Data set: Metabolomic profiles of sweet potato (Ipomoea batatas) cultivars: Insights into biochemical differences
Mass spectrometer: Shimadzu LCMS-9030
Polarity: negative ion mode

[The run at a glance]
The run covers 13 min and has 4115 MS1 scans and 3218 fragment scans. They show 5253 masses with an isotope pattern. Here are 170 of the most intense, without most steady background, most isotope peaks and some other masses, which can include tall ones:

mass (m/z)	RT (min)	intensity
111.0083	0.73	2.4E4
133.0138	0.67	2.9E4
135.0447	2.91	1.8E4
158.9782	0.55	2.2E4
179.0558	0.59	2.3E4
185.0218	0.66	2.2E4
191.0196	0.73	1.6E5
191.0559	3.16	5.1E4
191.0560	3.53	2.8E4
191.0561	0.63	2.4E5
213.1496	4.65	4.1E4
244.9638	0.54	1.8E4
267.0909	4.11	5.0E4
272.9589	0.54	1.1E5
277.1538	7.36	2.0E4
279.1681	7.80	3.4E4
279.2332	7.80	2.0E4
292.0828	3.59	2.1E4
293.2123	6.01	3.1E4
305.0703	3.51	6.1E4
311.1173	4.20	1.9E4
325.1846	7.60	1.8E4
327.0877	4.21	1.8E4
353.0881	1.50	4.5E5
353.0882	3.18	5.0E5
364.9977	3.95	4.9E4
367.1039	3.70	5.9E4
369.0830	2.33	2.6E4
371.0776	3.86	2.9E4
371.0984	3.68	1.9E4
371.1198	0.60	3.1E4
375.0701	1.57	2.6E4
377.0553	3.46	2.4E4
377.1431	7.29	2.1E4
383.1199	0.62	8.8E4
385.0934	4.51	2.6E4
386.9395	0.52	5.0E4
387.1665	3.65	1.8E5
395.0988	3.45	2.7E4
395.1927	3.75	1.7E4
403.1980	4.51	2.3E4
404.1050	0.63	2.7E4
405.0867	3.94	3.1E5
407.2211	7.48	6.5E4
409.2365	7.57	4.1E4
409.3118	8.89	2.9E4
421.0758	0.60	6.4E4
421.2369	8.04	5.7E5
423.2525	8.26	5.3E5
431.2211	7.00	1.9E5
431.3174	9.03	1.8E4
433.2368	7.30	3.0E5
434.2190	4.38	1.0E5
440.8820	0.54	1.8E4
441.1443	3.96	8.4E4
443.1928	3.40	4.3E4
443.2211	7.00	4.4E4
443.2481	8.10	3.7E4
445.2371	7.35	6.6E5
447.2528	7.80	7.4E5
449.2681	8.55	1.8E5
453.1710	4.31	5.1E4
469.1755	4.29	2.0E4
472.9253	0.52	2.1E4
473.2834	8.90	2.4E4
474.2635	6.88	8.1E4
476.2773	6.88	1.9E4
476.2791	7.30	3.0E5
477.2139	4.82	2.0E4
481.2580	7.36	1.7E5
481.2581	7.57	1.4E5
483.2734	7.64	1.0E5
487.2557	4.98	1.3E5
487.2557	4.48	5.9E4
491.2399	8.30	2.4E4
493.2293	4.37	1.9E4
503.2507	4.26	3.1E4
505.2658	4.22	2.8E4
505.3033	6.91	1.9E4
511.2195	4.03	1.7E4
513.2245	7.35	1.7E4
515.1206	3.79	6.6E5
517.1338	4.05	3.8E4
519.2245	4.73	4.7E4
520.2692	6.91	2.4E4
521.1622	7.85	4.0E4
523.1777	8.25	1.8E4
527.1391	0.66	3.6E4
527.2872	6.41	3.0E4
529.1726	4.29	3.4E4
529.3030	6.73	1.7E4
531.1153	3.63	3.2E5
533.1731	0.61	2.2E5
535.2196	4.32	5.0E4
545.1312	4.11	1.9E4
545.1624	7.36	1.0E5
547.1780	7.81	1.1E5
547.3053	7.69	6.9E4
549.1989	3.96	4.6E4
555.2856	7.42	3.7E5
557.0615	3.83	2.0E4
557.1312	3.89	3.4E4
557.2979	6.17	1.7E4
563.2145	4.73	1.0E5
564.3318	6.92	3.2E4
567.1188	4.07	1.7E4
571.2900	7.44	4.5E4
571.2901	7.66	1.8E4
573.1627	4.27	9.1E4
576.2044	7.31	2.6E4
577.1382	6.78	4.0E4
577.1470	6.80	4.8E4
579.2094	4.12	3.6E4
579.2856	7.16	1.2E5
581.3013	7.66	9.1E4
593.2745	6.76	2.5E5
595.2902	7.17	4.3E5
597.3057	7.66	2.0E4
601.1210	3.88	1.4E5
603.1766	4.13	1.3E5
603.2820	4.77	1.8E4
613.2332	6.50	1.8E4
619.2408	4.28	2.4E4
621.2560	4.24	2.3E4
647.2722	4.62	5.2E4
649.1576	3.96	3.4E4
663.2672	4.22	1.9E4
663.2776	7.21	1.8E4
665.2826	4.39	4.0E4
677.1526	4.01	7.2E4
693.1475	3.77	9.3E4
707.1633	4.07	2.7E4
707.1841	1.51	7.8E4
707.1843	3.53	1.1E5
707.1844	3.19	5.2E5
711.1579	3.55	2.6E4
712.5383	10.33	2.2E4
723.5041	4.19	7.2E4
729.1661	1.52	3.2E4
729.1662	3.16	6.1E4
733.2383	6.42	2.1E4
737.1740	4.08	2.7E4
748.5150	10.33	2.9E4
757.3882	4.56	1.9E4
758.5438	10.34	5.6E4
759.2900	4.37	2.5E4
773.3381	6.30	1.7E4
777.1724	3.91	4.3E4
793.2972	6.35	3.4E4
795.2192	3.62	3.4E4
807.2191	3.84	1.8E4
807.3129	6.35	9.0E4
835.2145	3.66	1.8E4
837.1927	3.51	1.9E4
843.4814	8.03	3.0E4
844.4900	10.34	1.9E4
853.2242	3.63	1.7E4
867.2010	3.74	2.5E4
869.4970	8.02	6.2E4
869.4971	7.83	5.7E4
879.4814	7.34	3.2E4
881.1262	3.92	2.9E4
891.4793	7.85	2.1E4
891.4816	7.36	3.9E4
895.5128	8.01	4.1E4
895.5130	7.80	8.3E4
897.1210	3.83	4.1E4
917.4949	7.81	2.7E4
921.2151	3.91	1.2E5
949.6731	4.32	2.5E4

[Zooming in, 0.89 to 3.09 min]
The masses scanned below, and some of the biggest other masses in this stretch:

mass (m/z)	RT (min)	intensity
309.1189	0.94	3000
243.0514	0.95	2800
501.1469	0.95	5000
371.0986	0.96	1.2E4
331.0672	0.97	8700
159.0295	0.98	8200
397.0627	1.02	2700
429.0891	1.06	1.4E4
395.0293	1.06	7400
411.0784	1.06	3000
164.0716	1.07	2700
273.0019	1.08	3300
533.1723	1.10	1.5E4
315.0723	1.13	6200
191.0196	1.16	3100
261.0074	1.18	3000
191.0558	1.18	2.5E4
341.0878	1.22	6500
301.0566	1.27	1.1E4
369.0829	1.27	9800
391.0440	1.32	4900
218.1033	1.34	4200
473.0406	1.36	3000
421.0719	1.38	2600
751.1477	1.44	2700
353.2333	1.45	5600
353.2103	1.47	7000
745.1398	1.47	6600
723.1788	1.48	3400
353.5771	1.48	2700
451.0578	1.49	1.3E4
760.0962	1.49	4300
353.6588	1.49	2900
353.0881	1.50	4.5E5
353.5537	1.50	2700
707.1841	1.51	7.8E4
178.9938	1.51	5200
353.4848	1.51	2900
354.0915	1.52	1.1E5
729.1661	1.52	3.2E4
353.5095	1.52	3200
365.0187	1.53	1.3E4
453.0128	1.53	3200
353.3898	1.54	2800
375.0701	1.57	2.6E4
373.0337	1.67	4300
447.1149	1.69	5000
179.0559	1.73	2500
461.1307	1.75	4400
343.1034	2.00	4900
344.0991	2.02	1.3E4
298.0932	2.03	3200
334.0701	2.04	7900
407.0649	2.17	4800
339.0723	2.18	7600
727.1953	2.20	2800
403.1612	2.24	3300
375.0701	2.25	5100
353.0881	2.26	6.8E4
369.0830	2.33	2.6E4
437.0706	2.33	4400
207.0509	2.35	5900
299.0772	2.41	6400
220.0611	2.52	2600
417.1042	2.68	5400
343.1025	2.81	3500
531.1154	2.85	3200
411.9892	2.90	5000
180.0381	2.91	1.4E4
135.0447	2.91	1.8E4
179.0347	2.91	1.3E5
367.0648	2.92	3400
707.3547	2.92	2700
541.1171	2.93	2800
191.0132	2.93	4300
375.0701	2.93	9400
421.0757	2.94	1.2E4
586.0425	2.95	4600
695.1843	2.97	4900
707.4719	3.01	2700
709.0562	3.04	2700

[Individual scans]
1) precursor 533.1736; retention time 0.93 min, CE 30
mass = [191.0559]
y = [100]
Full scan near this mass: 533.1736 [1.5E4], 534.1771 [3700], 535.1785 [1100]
Tentative composition C19H33O17-. A better scan would help confirm this.
Assigned peaks: 191.0559: C7H11O6-

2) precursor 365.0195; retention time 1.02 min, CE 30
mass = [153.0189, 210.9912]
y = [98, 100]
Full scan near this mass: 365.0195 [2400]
The ion is C12H13O11S-.
Assigned peaks: 153.0189: C7H5O4-; 210.9912: C5H7O7S-

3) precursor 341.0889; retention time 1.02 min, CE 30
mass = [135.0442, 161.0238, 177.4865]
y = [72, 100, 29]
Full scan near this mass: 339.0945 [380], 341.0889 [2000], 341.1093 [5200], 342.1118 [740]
C15H17O9-; most likely C15H18O9 as [M-H]-. No structure assigned. Class: Cinnamic acids and derivatives. The spectrum may be mixed.
Chance of each structure for C15H18O9 [M-H]-: Caffeic acid hexoside, O=C(C=Cc1ccc(O)c(O)c1)OC1OC(CO)C(O)C(O)C1O, p=11%; O=CC(OC(=O)C=Cc1ccc(O)c(O)c1)C(O)C(O)C(O)CO, p=4%; not listed, p=85%
Assigned peaks: 135.0442: C8H7O2-; 161.0238: C9H5O3-

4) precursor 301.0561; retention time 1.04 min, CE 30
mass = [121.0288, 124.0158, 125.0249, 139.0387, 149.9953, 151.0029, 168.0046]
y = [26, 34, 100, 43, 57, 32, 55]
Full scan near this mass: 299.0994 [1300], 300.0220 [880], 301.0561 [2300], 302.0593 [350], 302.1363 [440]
Tentative composition C12H13O9-. A better scan would help confirm this.
Assigned peaks: 121.0288: C7H5O2-; 124.0158: C6H4O3-•; 125.0249: C6H5O3-

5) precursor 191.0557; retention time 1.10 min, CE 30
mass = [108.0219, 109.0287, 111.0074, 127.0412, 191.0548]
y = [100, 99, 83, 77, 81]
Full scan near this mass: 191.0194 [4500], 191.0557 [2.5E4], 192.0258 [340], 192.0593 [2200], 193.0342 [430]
Tentative composition C7H11O6-.
Chance of each structure for C7H12O6 [M-H]-: Quinic acid, O=C(O)C1(O)CC(O)C(O)C(O)C1, p=27%; not listed, p=73%
Assigned peaks: 108.0219: C6H4O2-•; 109.0287: C6H5O2-; 191.0548: C7H11O6- (precursor)

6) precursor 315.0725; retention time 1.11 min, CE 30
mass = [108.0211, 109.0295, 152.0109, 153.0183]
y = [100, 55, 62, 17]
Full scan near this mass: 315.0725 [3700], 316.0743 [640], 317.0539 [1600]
C13H15O9-; most likely C13H16O9 as [M-H]-. No structure assigned. Class: Organooxygen compounds.
Chance of each structure for C13H16O9 [M-H]-: gentisic acid 5-O-beta-glucoside, O=C(O)c1cc(OC2OC(CO)C(O)C(O)C2O)ccc1O, p=15%; Protocatechuic acid 4-O-beta-glucoside, O=C(O)c1ccc(OC2OC(CO)C(O)C(O)C2O)c(O)c1, p=4%; 2,3-dihydroxybenzoic acid 3-O-glucoside, O=C(O)c1cccc(OC2OC(CO)C(O)C(O)C2O)c1O, p=3%; 2,5-dihydroxybenzoic acid 2-O-glucoside, O=C(O)c1cc(O)ccc1OC1OC(CO)C(O)C(O)C1O, p=3%; not listed, p=75%
Assigned peaks: 108.0211: C6H4O2-•; 109.0295: C6H5O2-; 152.0109: C7H4O4-•; 153.0183: C7H5O4-

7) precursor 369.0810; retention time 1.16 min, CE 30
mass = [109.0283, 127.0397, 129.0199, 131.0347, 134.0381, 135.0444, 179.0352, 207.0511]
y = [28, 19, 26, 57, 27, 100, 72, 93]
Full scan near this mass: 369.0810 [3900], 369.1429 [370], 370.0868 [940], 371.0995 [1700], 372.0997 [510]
C16H17O10-; most likely C16H18O10 as [M-H]-. No structure assigned.
Chance of each structure for C16H18O10 [M-H]-: O=C(C=Cc1ccc(O)c(O)c1)OC1CC(O)(C(=O)O)C(O)C(O)C1O, p=21%; O=C(C=Cc1ccc(O)c(O)c1)OC1C(O)C(O)CC(O)(C(=O)O)C1O (in silico), p=9%; not listed, p=70%
Assigned peaks: 127.0397: C6H7O3-; 129.0199: C5H5O4-; 131.0347: C5H7O4-; 135.0444: C8H7O2-; 179.0352: C9H7O4-; 207.0511: C7H11O7-

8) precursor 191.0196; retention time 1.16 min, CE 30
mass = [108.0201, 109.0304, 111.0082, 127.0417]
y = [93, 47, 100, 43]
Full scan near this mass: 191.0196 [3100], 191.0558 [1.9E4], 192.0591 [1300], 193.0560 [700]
The ion is C6H7O7-. A better scan would help confirm this. The spectrum may be mixed.

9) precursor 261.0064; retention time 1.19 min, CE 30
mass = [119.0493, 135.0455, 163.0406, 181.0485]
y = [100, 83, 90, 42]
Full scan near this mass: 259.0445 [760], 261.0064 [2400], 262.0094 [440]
Tentative composition C9H9O7S-. A better scan would help confirm this.
Chance of each structure for C9H10O7S [M-H]-: Dihydro caffeic acid 3-O-sulfate, O=C(O)CCc1ccc(O)c(OS(=O)(=O)O)c1, p=9%; Tichocarpol A, O=C(O)C(Cc1ccc(O)cc1)OS(=O)(=O)O, p=3%; not listed, p=88%
Assigned peaks: 119.0493: C8H7O-; 135.0455: C8H7O2-; 163.0406: C9H7O3- (loss of H2O4S)

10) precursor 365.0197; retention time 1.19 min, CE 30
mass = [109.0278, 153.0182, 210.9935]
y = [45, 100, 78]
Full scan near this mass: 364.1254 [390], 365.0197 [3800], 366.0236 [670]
The ion is C12H13O11S-. A better scan would help confirm this.

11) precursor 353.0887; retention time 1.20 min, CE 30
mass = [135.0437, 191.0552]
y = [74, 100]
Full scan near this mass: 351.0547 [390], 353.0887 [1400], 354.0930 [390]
[M-H]- of C16H18O9, probably Chlorogenic Acid, O=C(C=Cc1ccc(O)c(O)c1)OC1CC(O)(C(=O)O)CC(O)C1O. Class: Cinnamic acids and derivatives.
Chance of each structure for C16H18O9 [M-H]-: Chlorogenic Acid, O=C(C=Cc1ccc(O)c(O)c1)OC1CC(O)(C(=O)O)CC(O)C1O, p=84%; Cryptochlorogenic acid, O=C(C=Cc1ccc(O)c(O)c1)OC1C(O)CC(O)(C(=O)O)CC1O, p=4%; not listed, p=12%
Assigned peaks: 191.0552: C7H11O6- quinate

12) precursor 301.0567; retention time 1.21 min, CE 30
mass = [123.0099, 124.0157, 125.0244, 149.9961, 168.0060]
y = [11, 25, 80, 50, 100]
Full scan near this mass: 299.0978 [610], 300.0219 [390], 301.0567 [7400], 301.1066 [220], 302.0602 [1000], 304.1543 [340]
C12H13O9-; most likely C12H14O9 as [M-H]-. No structure assigned.
Assigned peaks: 124.0157: C6H4O3-•; 125.0244: C6H5O3-; 168.0060: C7H4O5-•

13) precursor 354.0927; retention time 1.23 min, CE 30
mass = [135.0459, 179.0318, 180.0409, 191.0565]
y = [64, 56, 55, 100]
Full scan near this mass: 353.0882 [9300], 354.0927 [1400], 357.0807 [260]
Tentative composition C16H17O9-. What was isolated is the M+1 isotope of that ion.

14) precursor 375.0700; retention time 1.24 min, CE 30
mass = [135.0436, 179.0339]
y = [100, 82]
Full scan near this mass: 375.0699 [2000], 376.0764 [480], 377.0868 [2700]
Appears at about the same time as scan 11, and the two masses fit one molecule, C16H18O9, as [M-H]- there and [M+Na-2H]- here. That would make the ion C16H16NaO9-.

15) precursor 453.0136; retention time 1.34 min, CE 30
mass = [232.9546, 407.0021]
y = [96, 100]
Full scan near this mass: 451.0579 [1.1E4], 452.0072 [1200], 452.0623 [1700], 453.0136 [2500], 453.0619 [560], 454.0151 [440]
Reads as inorganic or metal-containing ion. A better scan would help confirm this.

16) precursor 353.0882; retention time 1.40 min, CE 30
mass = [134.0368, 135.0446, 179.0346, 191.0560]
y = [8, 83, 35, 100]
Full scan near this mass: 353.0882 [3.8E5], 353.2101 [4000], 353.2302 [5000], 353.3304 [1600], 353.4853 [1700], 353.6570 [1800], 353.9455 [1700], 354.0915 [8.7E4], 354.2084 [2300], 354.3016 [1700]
Level 2: Chlorogenic Acid | C16H18O9 | [M-H]- | O=C(C=Cc1ccc(O)c(O)c1)OC1CC(O)(C(=O)O)CC(O)C1O.
Assigned peaks: 135.0446: C8H7O2- (*C=Cc1ccc(O)c(O)c1); 179.0346: C9H7O4- caffeate; 191.0560: C7H11O6- quinate

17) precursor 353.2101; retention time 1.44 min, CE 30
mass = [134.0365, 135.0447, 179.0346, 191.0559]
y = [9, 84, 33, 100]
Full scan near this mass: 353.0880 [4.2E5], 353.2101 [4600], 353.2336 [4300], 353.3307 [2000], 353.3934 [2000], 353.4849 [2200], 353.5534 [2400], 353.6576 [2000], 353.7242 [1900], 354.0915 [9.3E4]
Tentative formulas, best first: C16H34O6P-, score 0.90. The first would be C16H35O6P as [M-H]-. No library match. The spectrum may be mixed.

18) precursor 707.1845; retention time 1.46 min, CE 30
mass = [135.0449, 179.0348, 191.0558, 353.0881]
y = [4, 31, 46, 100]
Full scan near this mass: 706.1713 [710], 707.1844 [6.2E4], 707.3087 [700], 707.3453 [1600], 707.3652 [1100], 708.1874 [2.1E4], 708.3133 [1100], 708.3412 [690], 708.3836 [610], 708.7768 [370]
This mass peaks at the same time as that of scan 11, and the two masses fit one molecule, C16H18O9, as [M-H]- there and [2M-H]- here. That would make the ion C32H35O18-.
Assigned peaks: 135.0449: C8H7O2-; 179.0348: C9H7O4-; 191.0558: C7H11O6-; 353.0881: C16H17O9-

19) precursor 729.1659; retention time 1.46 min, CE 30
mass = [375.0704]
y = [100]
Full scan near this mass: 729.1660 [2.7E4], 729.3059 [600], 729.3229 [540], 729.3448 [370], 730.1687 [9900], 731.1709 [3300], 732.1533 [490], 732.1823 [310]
This mass peaks at the same time as that of scan 11, and together they fit one molecule, C16H18O9, as [M-H]- there and [2M+Na-2H]- here. So this ion is probably C32H34NaO18-.

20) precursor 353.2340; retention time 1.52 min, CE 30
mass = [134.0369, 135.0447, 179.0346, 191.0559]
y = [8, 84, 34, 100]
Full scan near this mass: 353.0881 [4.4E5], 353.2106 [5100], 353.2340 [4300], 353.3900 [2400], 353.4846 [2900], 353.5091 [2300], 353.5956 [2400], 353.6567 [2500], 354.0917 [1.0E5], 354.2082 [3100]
The ion is C20H33O5-. The spectrum may be mixed.
Chance of each structure for C20H34O5 [M-H]-: CC1CCC2(CO)C(C(=O)O)=CCCC2C1(C)CCC(CO)CCO, p=16%; not listed, p=84%
Assigned peaks: 135.0447: C8H7O2-; 179.0346: C9H7O4-

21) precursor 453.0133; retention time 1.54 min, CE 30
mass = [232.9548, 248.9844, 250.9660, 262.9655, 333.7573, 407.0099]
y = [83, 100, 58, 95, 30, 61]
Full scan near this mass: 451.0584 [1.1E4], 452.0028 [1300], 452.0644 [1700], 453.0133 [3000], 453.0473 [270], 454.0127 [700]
Reads as inorganic or metal-containing ion.

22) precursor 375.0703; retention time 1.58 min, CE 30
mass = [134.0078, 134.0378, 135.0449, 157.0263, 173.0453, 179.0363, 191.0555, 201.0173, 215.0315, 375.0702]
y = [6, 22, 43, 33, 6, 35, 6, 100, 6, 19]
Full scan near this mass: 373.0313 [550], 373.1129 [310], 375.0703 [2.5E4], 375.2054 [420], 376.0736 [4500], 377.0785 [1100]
This mass peaks at the same time as that of scan 11, and together they fit one molecule, C16H18O9, as [M-H]- there and [M+Na-2H]- here. [M+Na-2H]- of C16H18O9; probably Chlorogenic Acid, O=C(C=Cc1ccc(O)c(O)c1)OC1CC(O)(C(=O)O)CC(O)C1O or a near isomer. This ion alone may not settle the call.
Assigned peaks: 134.0378: C8H6O2-•; 135.0449: C8H7O2-; 157.0263: C8H6NaO2-; 173.0453: C7H9O5-; 191.0555: C7H11O6-; 201.0173: C9H6NaO4-; 215.0315: C10H8NaO4-; 375.0702: C16H16NaO9- (precursor)

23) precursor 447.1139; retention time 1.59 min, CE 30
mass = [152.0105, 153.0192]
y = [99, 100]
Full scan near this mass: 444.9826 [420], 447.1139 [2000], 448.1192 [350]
C18H23O13-; most likely C18H24O13 as [M-H]-. No structure assigned.
Assigned peaks: 152.0105: C7H4O4-•; 153.0192: C7H5O4-

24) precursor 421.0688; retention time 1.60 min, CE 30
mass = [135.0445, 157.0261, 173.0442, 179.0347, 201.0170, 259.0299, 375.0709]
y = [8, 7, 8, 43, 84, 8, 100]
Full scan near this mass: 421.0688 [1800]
Tentative formulas, best first: C13H19N4O8P2-, score 0.49. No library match.

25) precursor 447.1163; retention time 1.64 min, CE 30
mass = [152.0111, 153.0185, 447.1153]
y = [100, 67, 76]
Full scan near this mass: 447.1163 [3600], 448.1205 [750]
C18H23O13-; most likely C18H24O13 as [M-H]-. No structure assigned.
Assigned peaks: 152.0111: C7H4O4-•; 153.0185: C7H5O4-; 447.1153: C18H23O13- (precursor)

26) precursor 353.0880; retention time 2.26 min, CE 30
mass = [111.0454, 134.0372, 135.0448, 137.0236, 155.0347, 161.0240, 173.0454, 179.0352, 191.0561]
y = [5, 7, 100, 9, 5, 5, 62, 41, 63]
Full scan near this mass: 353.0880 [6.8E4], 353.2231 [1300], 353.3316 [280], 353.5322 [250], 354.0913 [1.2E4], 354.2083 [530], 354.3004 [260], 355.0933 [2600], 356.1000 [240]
The ion is C16H17O9-. Class: Organooxygen compounds.
Assigned peaks: 111.0454: C6H7O2-; 135.0448: C8H7O2-; 137.0236: C7H5O3-; 155.0347: C7H7O4-; 161.0240: C9H5O3-; 173.0454: C7H9O5-; 179.0352: C9H7O4-; 191.0561: C7H11O6-

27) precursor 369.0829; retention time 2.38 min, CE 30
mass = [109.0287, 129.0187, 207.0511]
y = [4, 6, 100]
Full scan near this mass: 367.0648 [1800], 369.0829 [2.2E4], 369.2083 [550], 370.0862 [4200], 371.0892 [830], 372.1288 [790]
C16H17O10-; most likely C16H18O10 as [M-H]-. No structure assigned.
Chance of each structure for C16H18O10 [M-H]-: O=C(C=Cc1ccc(O)c(O)c1)OC1CC(O)(C(=O)O)C(O)C(O)C1O, p=13%; O=C(C=Cc1ccc(O)c(O)c1)OC1C(O)C(O)CC(O)(C(=O)O)C1O (in silico), p=6%; not listed, p=81%
Assigned peaks: 109.0287: C6H5O2-; 129.0187: C5H5O4-; 207.0511: C7H11O7-

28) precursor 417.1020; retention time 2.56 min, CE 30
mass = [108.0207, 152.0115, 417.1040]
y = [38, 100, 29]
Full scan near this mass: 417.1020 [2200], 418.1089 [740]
Tentatively O=C(O)c1cc(OC2OCC(O)C(O)C2OC2OCC(O)(CO)C2O)ccc1O or a related isomer (C17H22O12, [M-H]-).
Chance of each structure for C17H22O12 [M-H]-: O=C(O)c1cc(OC2OCC(O)C(O)C2OC2OCC(O)(CO)C2O)ccc1O, p=30%; not listed, p=70%
Assigned peaks: 108.0207: C6H4O2-•; 152.0115: C7H4O4-•; 417.1040: C17H21O12- (precursor)

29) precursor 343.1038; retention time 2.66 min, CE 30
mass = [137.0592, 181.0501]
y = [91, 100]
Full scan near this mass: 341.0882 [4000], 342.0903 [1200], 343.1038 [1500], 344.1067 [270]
Tentative composition C15H19O9-.
Assigned peaks: 181.0501: C9H9O4-

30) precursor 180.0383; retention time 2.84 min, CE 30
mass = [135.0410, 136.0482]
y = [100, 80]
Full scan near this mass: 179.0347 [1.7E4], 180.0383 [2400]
Tentative composition C9H7O4-. What was isolated is the M+1 isotope of that ion.

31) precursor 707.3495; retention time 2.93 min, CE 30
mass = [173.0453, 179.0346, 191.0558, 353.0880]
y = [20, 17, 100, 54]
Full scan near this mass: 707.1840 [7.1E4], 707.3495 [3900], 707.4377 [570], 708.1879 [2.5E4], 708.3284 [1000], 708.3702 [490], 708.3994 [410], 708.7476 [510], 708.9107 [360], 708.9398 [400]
Tentative formulas, best first: C27H56N4O15P-, score 0.29. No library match. The spectrum may be mixed.

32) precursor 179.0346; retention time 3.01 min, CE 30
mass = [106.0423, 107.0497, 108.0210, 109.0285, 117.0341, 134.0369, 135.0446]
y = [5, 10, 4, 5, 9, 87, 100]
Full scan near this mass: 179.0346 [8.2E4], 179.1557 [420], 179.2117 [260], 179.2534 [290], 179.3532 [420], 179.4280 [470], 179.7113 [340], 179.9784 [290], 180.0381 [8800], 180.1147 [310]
Caffeic acid, C9H8O4, [M-H]-, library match (level 2). SMILES O=C(O)C=Cc1ccc(O)c(O)c1.
Assigned peaks: 107.0497: C7H7O- (loss of C2O3); 109.0285: C6H5O2- (*c1ccc(O)c(O)c1); 117.0341: C8H5O- (loss of CH2O3); 134.0369: C8H6O2-•; 135.0446: C8H7O2- (loss of CO2)

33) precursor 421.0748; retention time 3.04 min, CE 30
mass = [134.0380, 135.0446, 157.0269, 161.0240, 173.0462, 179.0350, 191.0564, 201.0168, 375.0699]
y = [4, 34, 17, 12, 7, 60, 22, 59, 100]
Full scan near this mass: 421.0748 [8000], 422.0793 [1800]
Tentative composition C17H18NaO11-. This ion alone may not settle the call.
Assigned peaks: 135.0446: C8H7O2-; 157.0269: C8H6NaO2-; 161.0240: C9H5O3-; 173.0462: C7H9O5-; 179.0350: C9H7O4-; 191.0564: C7H11O6-; 201.0168: C9H6NaO4-; 375.0699: C16H16NaO9- (loss of CH2O2)

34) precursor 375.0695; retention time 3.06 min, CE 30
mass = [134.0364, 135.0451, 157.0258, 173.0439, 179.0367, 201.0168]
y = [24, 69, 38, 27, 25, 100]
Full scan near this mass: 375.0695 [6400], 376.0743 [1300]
Appears at about the same time as scan 33, which has this ion among its fragments, so it may be a piece formed before the scan. From this scan alone: The ion is C16H16NaO9-. This ion alone may not settle the call.
Assigned peaks: 134.0364: C8H6O2-•; 135.0451: C8H7O2-; 201.0168: C9H6NaO4-

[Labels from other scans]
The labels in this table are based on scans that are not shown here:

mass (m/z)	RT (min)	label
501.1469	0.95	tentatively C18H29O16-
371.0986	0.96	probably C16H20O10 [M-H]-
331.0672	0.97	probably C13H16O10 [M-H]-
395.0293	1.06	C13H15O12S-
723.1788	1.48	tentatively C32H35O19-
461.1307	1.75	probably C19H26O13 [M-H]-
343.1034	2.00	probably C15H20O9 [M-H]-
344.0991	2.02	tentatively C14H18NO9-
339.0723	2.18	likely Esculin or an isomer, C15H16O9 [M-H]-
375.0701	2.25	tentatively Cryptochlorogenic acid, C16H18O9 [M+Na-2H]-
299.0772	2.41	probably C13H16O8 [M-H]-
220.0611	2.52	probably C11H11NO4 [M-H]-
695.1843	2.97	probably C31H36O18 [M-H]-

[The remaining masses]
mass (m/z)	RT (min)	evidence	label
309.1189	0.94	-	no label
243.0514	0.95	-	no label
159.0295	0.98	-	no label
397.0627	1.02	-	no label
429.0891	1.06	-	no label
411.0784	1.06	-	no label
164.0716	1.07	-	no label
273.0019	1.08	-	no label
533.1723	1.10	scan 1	tentatively C19H33O17-
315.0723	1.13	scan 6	probably C13H16O9 [M-H]-
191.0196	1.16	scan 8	probably C6H7O7- (the spectrum may be mixed)
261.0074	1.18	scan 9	tentatively C9H9O7S-
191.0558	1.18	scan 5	tentatively C7H11O6-
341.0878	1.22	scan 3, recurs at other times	probably C15H18O9 [M-H]- (the spectrum may be mixed) (perhaps background, or a peak's tail)
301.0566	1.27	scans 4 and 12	probably C12H14O9 [M-H]-
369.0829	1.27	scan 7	probably C16H18O10 [M-H]-
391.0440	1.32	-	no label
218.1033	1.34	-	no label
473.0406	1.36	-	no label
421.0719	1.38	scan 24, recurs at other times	no label (perhaps background, or a peak's tail)
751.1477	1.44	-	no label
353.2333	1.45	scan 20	C20H33O5- (the spectrum may be mixed)
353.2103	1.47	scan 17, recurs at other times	no label (perhaps background, or a peak's tail)
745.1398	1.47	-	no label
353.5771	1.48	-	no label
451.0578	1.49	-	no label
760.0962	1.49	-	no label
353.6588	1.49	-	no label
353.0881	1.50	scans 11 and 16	likely Chlorogenic Acid, C16H18O9 [M-H]-
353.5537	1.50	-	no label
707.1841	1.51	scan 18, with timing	probably [2M-H]- of the molecule that gives 353.0881 (likely Chlorogenic Acid)
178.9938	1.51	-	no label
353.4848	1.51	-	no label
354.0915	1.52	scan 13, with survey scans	probably an isotope peak of 353.0881
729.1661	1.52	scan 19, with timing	probably [2M+Na-2H]- of the molecule that gives 353.0881 (likely Chlorogenic Acid)
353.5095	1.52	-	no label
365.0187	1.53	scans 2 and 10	C12H13O11S-
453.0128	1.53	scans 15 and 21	probably an inorganic or metal-containing ion
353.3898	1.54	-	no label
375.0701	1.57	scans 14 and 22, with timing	probably [M+Na-2H]- of the molecule that gives 353.0881 (likely Chlorogenic Acid)
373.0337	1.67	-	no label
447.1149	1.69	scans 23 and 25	probably C18H24O13 [M-H]-
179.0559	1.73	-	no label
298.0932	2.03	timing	probably [M-H]- of the molecule that gives 344.0991 (tentatively C13H17NO7)
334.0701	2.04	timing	probably [M+Cl]- of the molecule that gives 344.0991 (tentatively C13H17NO7)
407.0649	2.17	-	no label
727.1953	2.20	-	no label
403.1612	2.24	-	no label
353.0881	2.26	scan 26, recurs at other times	C16H17O9- (perhaps background, or a peak's tail)
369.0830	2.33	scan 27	probably C16H18O10 [M-H]-
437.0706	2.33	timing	probably [M-H+HCOONa]- of the molecule that gives 369.0830 (C16H18O10)
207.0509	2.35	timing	probably an in-source fragment of the molecule that gives 369.0830 (C16H18O10)
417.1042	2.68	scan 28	tentatively O=C(O)c1cc(OC2OCC(O)C(O)C2OC2OCC(O)(CO)C2O)ccc1O or an isomer, C17H22O12 [M-H]-
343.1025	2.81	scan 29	tentatively C15H19O9-
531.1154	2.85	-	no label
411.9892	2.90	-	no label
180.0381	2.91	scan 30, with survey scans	probably an isotope peak of 179.0347
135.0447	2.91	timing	probably an in-source fragment of the molecule that gives 179.0347 (putatively Caffeic acid)
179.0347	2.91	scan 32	putatively Caffeic acid, C9H8O4 [M-H]-
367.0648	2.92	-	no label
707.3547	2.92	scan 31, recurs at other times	no label (perhaps background, or a peak's tail)
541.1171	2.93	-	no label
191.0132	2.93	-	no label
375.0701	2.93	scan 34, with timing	C16H16NaO9-, probably an in-source fragment of the molecule that gives 421.0757 (tentatively C17H18NaO11-)
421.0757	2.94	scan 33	tentatively C17H18NaO11-
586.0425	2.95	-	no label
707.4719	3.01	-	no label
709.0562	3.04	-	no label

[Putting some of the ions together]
- At 1.50 min, 4 masses probably come from one molecule, likely Chlorogenic Acid (C16H18O9): 353.0881 [M-H]-, 375.0701 [M+Na-2H]-, 707.1841 [2M-H]- and 729.1661 [2M+Na-2H]-.
- At 2.02 min, 3 masses probably come from one molecule, C13H17NO7: 344.0991 [M+HCOO]-, 298.0932 [M-H]- and 334.0701 [M+Cl]-.
- At 2.33 min, 3 masses probably come from one molecule, C16H18O10: 369.0830 [M-H]-, 437.0706 [M-H+HCOONa]- and 207.0509 fragment.
- At 2.91 min, 2 masses probably come from one molecule, putatively Caffeic acid (C9H8O4): 179.0347 [M-H]- and 135.0447 fragment.